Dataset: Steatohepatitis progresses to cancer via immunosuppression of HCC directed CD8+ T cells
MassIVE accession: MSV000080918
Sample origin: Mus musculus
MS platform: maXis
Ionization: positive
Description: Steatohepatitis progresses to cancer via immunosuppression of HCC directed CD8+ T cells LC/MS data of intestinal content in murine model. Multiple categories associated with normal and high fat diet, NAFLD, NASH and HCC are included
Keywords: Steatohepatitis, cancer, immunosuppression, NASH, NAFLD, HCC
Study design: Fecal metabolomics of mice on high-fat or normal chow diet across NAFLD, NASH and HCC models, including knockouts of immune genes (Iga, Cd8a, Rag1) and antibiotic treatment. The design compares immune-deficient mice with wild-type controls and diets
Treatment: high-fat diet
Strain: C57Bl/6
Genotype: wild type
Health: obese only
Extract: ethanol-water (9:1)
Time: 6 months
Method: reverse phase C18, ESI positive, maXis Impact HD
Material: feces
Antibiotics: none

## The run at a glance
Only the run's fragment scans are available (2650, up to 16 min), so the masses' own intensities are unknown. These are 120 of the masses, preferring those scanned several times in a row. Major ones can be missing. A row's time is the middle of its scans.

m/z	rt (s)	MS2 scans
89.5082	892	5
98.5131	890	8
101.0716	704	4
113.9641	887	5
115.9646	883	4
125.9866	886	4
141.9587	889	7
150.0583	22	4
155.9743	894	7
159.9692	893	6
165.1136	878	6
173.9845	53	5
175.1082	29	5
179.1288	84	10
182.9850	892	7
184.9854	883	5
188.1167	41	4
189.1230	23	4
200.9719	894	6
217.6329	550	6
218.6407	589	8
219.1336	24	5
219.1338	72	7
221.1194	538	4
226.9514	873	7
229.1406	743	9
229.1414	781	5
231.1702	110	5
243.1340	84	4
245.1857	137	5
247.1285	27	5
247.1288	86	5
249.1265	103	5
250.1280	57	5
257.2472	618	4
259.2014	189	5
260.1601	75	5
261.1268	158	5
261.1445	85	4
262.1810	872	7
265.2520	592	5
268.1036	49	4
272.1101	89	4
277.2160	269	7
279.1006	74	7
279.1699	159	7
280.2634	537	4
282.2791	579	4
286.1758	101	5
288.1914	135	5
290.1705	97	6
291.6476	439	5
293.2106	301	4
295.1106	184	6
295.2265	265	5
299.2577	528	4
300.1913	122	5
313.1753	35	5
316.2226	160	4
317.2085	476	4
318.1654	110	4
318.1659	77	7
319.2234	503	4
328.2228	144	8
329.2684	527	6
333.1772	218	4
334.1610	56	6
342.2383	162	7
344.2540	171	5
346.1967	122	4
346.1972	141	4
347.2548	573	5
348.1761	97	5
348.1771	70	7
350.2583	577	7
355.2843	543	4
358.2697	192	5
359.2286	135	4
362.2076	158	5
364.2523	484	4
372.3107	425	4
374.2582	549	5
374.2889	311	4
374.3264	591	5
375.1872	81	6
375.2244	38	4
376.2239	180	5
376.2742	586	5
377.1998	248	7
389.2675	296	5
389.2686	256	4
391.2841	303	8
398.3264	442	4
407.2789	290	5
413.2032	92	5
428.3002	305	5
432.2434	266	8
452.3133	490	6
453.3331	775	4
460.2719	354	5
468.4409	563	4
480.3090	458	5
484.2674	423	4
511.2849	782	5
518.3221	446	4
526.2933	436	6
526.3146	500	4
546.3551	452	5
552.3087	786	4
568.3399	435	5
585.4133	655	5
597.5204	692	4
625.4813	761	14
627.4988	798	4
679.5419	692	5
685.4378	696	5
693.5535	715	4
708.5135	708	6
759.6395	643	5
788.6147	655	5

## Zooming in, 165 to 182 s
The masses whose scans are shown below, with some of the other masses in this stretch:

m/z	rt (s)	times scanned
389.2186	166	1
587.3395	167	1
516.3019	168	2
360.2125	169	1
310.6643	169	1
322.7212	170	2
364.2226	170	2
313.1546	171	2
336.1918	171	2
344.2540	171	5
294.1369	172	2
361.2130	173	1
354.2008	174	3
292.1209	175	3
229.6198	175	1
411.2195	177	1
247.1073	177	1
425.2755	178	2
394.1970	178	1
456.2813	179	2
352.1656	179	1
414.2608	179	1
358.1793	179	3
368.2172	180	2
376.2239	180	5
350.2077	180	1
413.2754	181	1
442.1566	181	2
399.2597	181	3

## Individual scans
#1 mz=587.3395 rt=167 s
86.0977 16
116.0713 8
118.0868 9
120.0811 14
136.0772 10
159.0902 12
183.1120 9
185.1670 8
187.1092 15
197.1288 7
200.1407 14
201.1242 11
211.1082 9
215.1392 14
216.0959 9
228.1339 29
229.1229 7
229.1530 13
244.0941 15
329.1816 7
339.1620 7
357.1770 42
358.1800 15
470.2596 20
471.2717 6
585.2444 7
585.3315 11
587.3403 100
Best ion formula, uncertain: C26H47N6O9+. (p = 0.61).
Peak assignments: 116.0713 = C5H10NO2+; 118.0868 = C5H12NO2+; 120.0811 = C8H10N+; 183.1120 = C7H13N5O+•; 197.1288 = C10H17N2O2+; 201.1242 = C9H17N2O3+; 211.1082 = C10H15N2O3+; 215.1392 = C10H19N2O3+; 216.0959 = C6H12N6O3+•; 228.1339 = C10H18N3O3+; 229.1229 = C15H17O2+; 244.0941 = C9H14N3O5+; 339.1620 = C10H23N6O7+; 357.1770 = C15H25N4O6+; 470.2596 = C21H36N5O7+ (C5H11NO2 lost); 587.3403 = C26H47N6O9+ (precursor)

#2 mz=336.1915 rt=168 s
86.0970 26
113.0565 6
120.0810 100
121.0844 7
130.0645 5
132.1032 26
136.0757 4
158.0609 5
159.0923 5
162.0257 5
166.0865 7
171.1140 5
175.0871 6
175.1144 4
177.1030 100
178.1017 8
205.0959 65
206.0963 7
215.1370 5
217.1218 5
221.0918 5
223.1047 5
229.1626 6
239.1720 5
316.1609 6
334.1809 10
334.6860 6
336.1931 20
Likely formula C17H25N3O4 ([M+H]+, ion C17H26N3O4+). (p = 0.96).
Peak assignments: 86.0970 = C5H12N+; 120.0810 = C8H10N+; 130.0645 = C9H8N+; 136.0757 = C8H10NO+; 158.0609 = C10H8NO+ (C7H18N2O3 lost); 159.0923 = C10H11N2+ (C7H15NO4 lost); 166.0865 = C9H12NO2+ (C8H14N2O2 lost); 171.1140 = C8H15N2O2+ (C9H11NO2 lost); 175.0871 = C10H11N2O+ (C7H15NO3 lost); 177.1030 = C10H13N2O+ (C7H13NO3 lost); 217.1218 = C14H17O2+ (C3H9N3O2 lost); 221.0918 = C11H13N2O3+ (C6H13NO lost); 336.1931 = C17H26N3O4+ (precursor)
Possible structures for C17H25N3O4 [M+H]+ (probability): Gly-Phe-Leu, CC(C)CC(NC(=O)C(Cc1ccccc1)NC(=O)CN)C(=O)O, p=0.19; Gly-Phe-Ile, CCC(C)C(NC(=O)C(Cc1ccccc1)NC(=O)CN)C(=O)O, p=0.09; other, p=0.72

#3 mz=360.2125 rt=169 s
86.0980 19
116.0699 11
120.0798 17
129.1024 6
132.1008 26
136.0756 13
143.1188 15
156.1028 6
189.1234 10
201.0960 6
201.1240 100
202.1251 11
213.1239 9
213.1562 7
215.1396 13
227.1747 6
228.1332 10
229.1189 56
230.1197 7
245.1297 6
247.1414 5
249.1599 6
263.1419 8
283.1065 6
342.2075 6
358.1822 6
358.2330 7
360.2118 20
Likely formula C16H29N3O6 ([M+H]+, ion C16H30N3O6+). (p = 0.78).
Peak assignments: 116.0699 = C5H10NO2+; 129.1024 = C6H13N2O+; 136.0756 = C8H10NO+; 143.1188 = C7H15N2O+; 156.1028 = C8H14NO2+; 189.1234 = C8H17N2O3+ (C8H13NO3 lost); 201.1240 = C9H17N2O3+ (C7H13NO3 lost); 213.1239 = C10H17N2O3+ (C6H13NO3 lost); 215.1396 = C10H19N2O3+ (C6H11NO3 lost); 227.1747 = C12H23N2O2+ (C4H7NO4 lost); 229.1189 = C10H17N2O4+ (C6H13NO2 lost); 245.1297 = C14H17N2O2+; 249.1599 = C14H21N2O2+; 360.2118 = C16H30N3O6+ (precursor)
Possible structures for C16H29N3O6 [M+H]+ (probability): Asp-Ile-Leu, CCC(C)C(NC(=O)C(N)CC(=O)O)C(=O)NC(CC(C)C)C(=O)O, p=0.15; Asp-Ile-Ile, CCC(C)C(NC(=O)C(NC(=O)C(N)CC(=O)O)C(C)CC)C(=O)O, p=0.10; Asp-Leu-Leu, CC(C)CC(NC(=O)C(CC(C)C)NC(=O)C(N)CC(=O)O)C(=O)O, p=0.06; Glu-Val-Leu, CC(C)CC(NC(=O)C(NC(=O)C(N)CCC(=O)O)C(C)C)C(=O)O, p=0.03; other, p=0.66

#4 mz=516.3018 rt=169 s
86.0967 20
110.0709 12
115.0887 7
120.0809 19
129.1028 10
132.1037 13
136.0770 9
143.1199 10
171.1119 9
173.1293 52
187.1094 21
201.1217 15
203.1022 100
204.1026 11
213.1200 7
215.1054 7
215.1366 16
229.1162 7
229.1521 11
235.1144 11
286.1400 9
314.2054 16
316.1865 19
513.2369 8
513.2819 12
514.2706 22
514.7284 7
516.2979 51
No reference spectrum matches. No formula scored well. Small ions: 129.1028 C6H13N2O+, 120.0809 C8H10N+, 110.0709 C5H8N3+, 86.0967 C5H12N+.

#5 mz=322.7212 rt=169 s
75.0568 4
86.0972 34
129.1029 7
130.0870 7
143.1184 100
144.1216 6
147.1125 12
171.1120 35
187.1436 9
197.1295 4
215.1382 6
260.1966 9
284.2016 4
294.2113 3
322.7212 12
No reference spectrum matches. No formula scored well. Small ions: 86.0972 C5H12N+.

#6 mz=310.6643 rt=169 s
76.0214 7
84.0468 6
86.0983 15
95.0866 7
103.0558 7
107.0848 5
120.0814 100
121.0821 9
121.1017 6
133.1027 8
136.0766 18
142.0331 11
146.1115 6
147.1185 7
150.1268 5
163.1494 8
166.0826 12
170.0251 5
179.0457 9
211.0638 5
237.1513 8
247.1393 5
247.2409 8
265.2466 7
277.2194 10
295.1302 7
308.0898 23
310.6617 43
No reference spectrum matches. No formula scored well.

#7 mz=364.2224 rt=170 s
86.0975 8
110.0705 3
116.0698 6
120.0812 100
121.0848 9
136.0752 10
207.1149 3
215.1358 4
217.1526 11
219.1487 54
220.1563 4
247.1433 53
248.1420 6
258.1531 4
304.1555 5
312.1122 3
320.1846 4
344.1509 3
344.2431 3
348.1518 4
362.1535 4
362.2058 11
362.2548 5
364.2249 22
Likely formula C19H29N3O4 ([M+H]+, ion C19H30N3O4+). (p = 0.94).
Peak assignments: 86.0975 = C5H12N+; 120.0812 = C8H10N+; 136.0752 = C8H10NO+; 219.1487 = C13H19N2O+ (C6H11NO3 lost); 247.1433 = C14H19N2O2+ (C5H11NO2 lost); 304.1555 = C17H22NO4+ (C2H8N2 lost); 364.2249 = C19H30N3O4+ (precursor)
Possible structures for C19H29N3O4 [M+H]+ (probability): Phe-Val-Val, CC(C)C(NC(=O)C(NC(=O)C(N)Cc1ccccc1)C(C)C)C(=O)O, p=0.23; Val-Phe-Val, CC(C)C(N)C(=O)NC(Cc1ccccc1)C(=O)NC(C(=O)O)C(C)C, p=0.07; other, p=0.70

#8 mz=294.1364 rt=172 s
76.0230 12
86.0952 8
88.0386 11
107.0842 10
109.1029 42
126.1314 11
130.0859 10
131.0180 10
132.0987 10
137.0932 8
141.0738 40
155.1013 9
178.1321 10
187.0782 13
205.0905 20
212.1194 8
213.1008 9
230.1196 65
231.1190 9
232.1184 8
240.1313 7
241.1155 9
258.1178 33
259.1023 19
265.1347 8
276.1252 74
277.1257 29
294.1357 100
Best ion formula, uncertain: C12H24NO5S+. Another ion of the same compound would help confirm this.

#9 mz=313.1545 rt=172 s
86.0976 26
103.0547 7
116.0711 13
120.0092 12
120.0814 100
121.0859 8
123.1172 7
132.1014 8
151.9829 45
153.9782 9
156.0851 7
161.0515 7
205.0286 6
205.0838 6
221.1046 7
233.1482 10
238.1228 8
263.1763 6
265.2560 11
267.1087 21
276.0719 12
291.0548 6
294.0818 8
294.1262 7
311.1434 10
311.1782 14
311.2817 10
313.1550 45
Tentatively Phe-Phe, NC(Cc1ccccc1)C(=O)NC(Cc1ccccc1)C(=O)O or a related isomer (C18H20N2O3, [M+H]+).

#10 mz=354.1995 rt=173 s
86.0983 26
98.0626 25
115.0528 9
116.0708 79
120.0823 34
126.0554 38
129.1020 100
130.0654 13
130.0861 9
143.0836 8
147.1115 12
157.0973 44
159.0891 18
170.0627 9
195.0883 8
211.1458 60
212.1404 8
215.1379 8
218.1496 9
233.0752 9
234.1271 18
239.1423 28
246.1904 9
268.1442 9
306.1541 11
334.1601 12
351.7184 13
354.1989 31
Best ion formula, uncertain: C15H29N3NaO5+. Another ion of the same compound would help confirm this. (p = 0.79).
Peak assignments: 116.0708 = C5H10NO2+; 126.0554 = C6H8NO2+; 129.1020 = C6H13N2O+; 130.0654 = C9H8N+; 130.0861 = C6H12NO2+; 157.0973 = C7H13N2O2+ (C8H16NNaO3 lost); 159.0891 = C8H12N2Na+ (C7H17NO5 lost); 215.1379 = C8H20N2NaO3+ (C7H9NO2 lost); 218.1496 = C9H20N3O3+ (C6H9NaO2 lost); 354.1989 = C15H29N3NaO5+ (precursor)

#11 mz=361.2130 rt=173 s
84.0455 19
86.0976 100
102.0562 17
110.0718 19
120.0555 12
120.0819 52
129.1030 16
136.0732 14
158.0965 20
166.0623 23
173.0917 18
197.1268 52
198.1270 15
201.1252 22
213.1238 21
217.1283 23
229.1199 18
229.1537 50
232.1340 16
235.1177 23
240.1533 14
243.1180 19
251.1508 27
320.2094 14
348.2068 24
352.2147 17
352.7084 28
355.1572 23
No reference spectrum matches. No formula scored well. Small ions: 173.0917 C7H13N2O3+, 158.0965 C11H12N+, 129.1030 C6H13N2O+, 120.0555 C6H6N3+.

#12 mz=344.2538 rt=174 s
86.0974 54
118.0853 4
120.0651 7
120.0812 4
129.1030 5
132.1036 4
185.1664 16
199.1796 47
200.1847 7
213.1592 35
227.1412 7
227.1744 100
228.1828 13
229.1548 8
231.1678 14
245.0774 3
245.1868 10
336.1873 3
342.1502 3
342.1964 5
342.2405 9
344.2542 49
The ion is C17H34N3O4+. A better scan would help confirm this.

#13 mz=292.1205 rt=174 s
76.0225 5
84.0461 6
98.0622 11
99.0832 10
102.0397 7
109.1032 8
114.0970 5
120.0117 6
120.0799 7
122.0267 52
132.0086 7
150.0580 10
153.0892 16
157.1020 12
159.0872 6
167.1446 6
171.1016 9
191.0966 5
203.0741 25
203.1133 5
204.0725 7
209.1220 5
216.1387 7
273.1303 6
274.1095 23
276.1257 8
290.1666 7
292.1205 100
Best ion formula, uncertain: C12H22NO5S+. A better scan would help confirm this.

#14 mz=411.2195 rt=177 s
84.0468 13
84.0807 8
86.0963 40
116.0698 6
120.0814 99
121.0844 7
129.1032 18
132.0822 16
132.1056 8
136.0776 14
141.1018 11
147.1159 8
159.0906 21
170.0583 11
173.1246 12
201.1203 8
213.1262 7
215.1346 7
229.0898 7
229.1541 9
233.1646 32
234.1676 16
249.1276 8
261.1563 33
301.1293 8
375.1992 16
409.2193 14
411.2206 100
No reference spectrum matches. No formula scored well. Neutral losses: 2 H2O to 375.1992. Small ions: 129.1032 C6H13N2O+, 120.0814 C8H10N+, 86.0963 C5H12N+, 84.0807 C5H10N+.

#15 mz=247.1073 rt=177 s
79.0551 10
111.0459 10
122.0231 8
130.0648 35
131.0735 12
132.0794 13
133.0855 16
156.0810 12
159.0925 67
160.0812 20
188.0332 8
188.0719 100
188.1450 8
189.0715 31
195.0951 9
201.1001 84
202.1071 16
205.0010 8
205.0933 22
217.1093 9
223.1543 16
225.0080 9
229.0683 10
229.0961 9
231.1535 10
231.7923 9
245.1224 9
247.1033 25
The ion is C13H15N2O3+.

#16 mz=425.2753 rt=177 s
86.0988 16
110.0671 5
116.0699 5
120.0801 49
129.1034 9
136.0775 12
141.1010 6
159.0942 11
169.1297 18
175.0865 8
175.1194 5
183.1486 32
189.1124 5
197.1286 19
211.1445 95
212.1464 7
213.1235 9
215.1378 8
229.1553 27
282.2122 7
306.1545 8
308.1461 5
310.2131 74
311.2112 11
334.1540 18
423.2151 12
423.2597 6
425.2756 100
Best ion formula, uncertain: C21H37N4O5+. A better scan would help confirm this. (p = 0.77).
Peak assignments: 116.0699 = C5H10NO2+; 120.0801 = C8H10N+; 129.1034 = C6H13N2O+; 175.0865 = C10H11N2O+; 175.1194 = C6H15N4O2+; 183.1486 = C10H19N2O+; 189.1124 = C9H17O4+; 197.1286 = C10H17N2O2+; 211.1445 = C11H19N2O2+; 213.1235 = C10H17N2O3+; 229.1553 = C11H21N2O3+ (C10H16N2O2 lost); 310.2131 = C16H28N3O3+ (C5H9NO2 lost); 311.2112 = C20H27N2O+; 425.2756 = C21H37N4O5+ (precursor)

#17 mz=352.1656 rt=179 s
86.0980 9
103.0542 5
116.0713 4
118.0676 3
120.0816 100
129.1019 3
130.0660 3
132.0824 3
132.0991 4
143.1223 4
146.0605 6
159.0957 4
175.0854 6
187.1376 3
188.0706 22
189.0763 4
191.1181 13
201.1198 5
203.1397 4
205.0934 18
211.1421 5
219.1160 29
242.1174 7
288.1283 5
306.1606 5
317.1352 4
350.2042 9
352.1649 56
Tentatively Trp-Phe, NC(Cc1c[nH]c2ccccc12)C(=O)NC(Cc1ccccc1)C(=O)O or a related isomer (C20H21N3O3, [M+H]+). A better scan would help confirm this. (p = 0.54).
Peak assignments: 103.0542 = C8H7+; 116.0713 = C5H10NO2+; 120.0816 = C8H10N+; 146.0605 = C9H8NO+; 188.0706 = C11H10NO2+ (C9H12N2O lost); 191.1181 = C11H15N2O+ (C9H7NO2 lost); 242.1174 = C15H16NO2+ (C5H6N2O lost); 306.1606 = C19H20N3O+ (CH2O2 lost); 352.1649 = C20H22N3O3+ (precursor)
Possible structures for C20H21N3O3 [M+H]+ (probability): Trp-Phe, NC(Cc1c[nH]c2ccccc12)C(=O)NC(Cc1ccccc1)C(=O)O, p=0.13; other, p=0.87

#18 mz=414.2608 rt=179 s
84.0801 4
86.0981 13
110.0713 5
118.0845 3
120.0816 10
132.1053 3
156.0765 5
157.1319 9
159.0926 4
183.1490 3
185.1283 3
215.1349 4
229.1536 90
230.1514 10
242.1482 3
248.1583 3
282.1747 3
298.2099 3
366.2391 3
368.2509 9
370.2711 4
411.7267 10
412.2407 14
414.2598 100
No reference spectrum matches. No formula scored well. Small ions: 156.0765 C6H10N3O2+, 120.0816 C8H10N+, 110.0713 C5H8N3+.

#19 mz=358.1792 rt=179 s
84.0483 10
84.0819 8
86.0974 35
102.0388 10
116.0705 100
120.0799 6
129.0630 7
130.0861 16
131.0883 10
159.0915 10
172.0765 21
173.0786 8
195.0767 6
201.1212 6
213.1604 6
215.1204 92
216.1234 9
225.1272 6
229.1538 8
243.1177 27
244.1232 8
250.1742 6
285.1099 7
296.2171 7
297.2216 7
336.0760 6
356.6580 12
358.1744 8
Likely formula C16H27N3O4S ([M+H]+, ion C16H28N3O4S+). (p = 0.80). Likely class: Carboxylic acids and derivatives.
Peak assignments: 84.0819 = C5H10N+; 86.0974 = C5H12N+; 116.0705 = C5H10NO2+; 130.0861 = C6H12NO2+; 131.0883 = C7H15S+; 159.0915 = C10H11N2+; 172.0765 = C11H10NO+; 195.0767 = C9H11N2O3+ (C7H17NOS lost); 213.1604 = C11H21N2O2+ (C5H7NO2S lost); 225.1272 = C8H21N2O3S+ (C8H7NO lost); 229.1538 = C11H21N2O3+ (C5H7NOS lost); 243.1177 = C11H19N2O2S+ (C5H9NO2 lost)

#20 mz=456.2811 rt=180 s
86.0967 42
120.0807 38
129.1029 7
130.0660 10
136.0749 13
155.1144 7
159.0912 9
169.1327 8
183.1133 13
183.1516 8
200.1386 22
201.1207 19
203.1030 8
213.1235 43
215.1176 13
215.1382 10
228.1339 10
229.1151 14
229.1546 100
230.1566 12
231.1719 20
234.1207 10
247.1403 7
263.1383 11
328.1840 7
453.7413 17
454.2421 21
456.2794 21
Likely formula C21H37N5O6 ([M+H]+, ion C21H38N5O6+). (p = 0.94).
Peak assignments: 86.0967 = C5H12N+; 120.0807 = C8H10N+; 129.1029 = C6H13N2O+; 130.0660 = C9H8N+; 136.0749 = C6H8N4+•; 159.0912 = C10H11N2+; 183.1133 = C9H15N2O2+; 203.1030 = C8H15N2O4+; 213.1235 = C10H17N2O3+; 215.1176 = C13H15N2O+; 228.1339 = C10H18N3O3+; 229.1151 = C5H17N4O6+; 229.1546 = C11H21N2O3+; 234.1207 = C7H16N5O4+; 247.1403 = C9H19N4O4+; 456.2794 = C21H38N5O6+ (precursor)

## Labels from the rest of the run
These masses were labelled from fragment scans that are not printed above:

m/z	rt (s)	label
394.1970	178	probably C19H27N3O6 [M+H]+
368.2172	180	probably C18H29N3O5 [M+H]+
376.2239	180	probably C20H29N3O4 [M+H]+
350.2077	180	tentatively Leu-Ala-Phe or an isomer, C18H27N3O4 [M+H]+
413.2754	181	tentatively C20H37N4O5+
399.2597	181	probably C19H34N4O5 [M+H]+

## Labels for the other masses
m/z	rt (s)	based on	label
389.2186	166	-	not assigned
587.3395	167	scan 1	tentatively C26H47N6O9+
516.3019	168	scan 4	not assigned
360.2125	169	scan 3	probably C16H29N3O6 [M+H]+
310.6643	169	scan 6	not assigned
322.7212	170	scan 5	not assigned
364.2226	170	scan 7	probably C19H29N3O4 [M+H]+
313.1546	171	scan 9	tentatively Phe-Phe or an isomer, C18H20N2O3 [M+H]+
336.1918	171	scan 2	probably C17H25N3O4 [M+H]+
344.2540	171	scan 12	probably C17H34N3O4+
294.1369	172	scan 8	tentatively C12H24NO5S+
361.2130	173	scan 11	not assigned
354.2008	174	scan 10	tentatively C15H29N3NaO5+
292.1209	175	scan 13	tentatively C12H22NO5S+
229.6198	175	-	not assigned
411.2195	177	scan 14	not assigned
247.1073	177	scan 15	probably C13H15N2O3+
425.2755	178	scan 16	tentatively C21H37N4O5+
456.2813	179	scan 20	probably C21H37N5O6 [M+H]+
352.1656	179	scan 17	tentatively Trp-Phe or an isomer, C20H21N3O3 [M+H]+
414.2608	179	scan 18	not assigned
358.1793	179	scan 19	probably C16H27N3O4S [M+H]+
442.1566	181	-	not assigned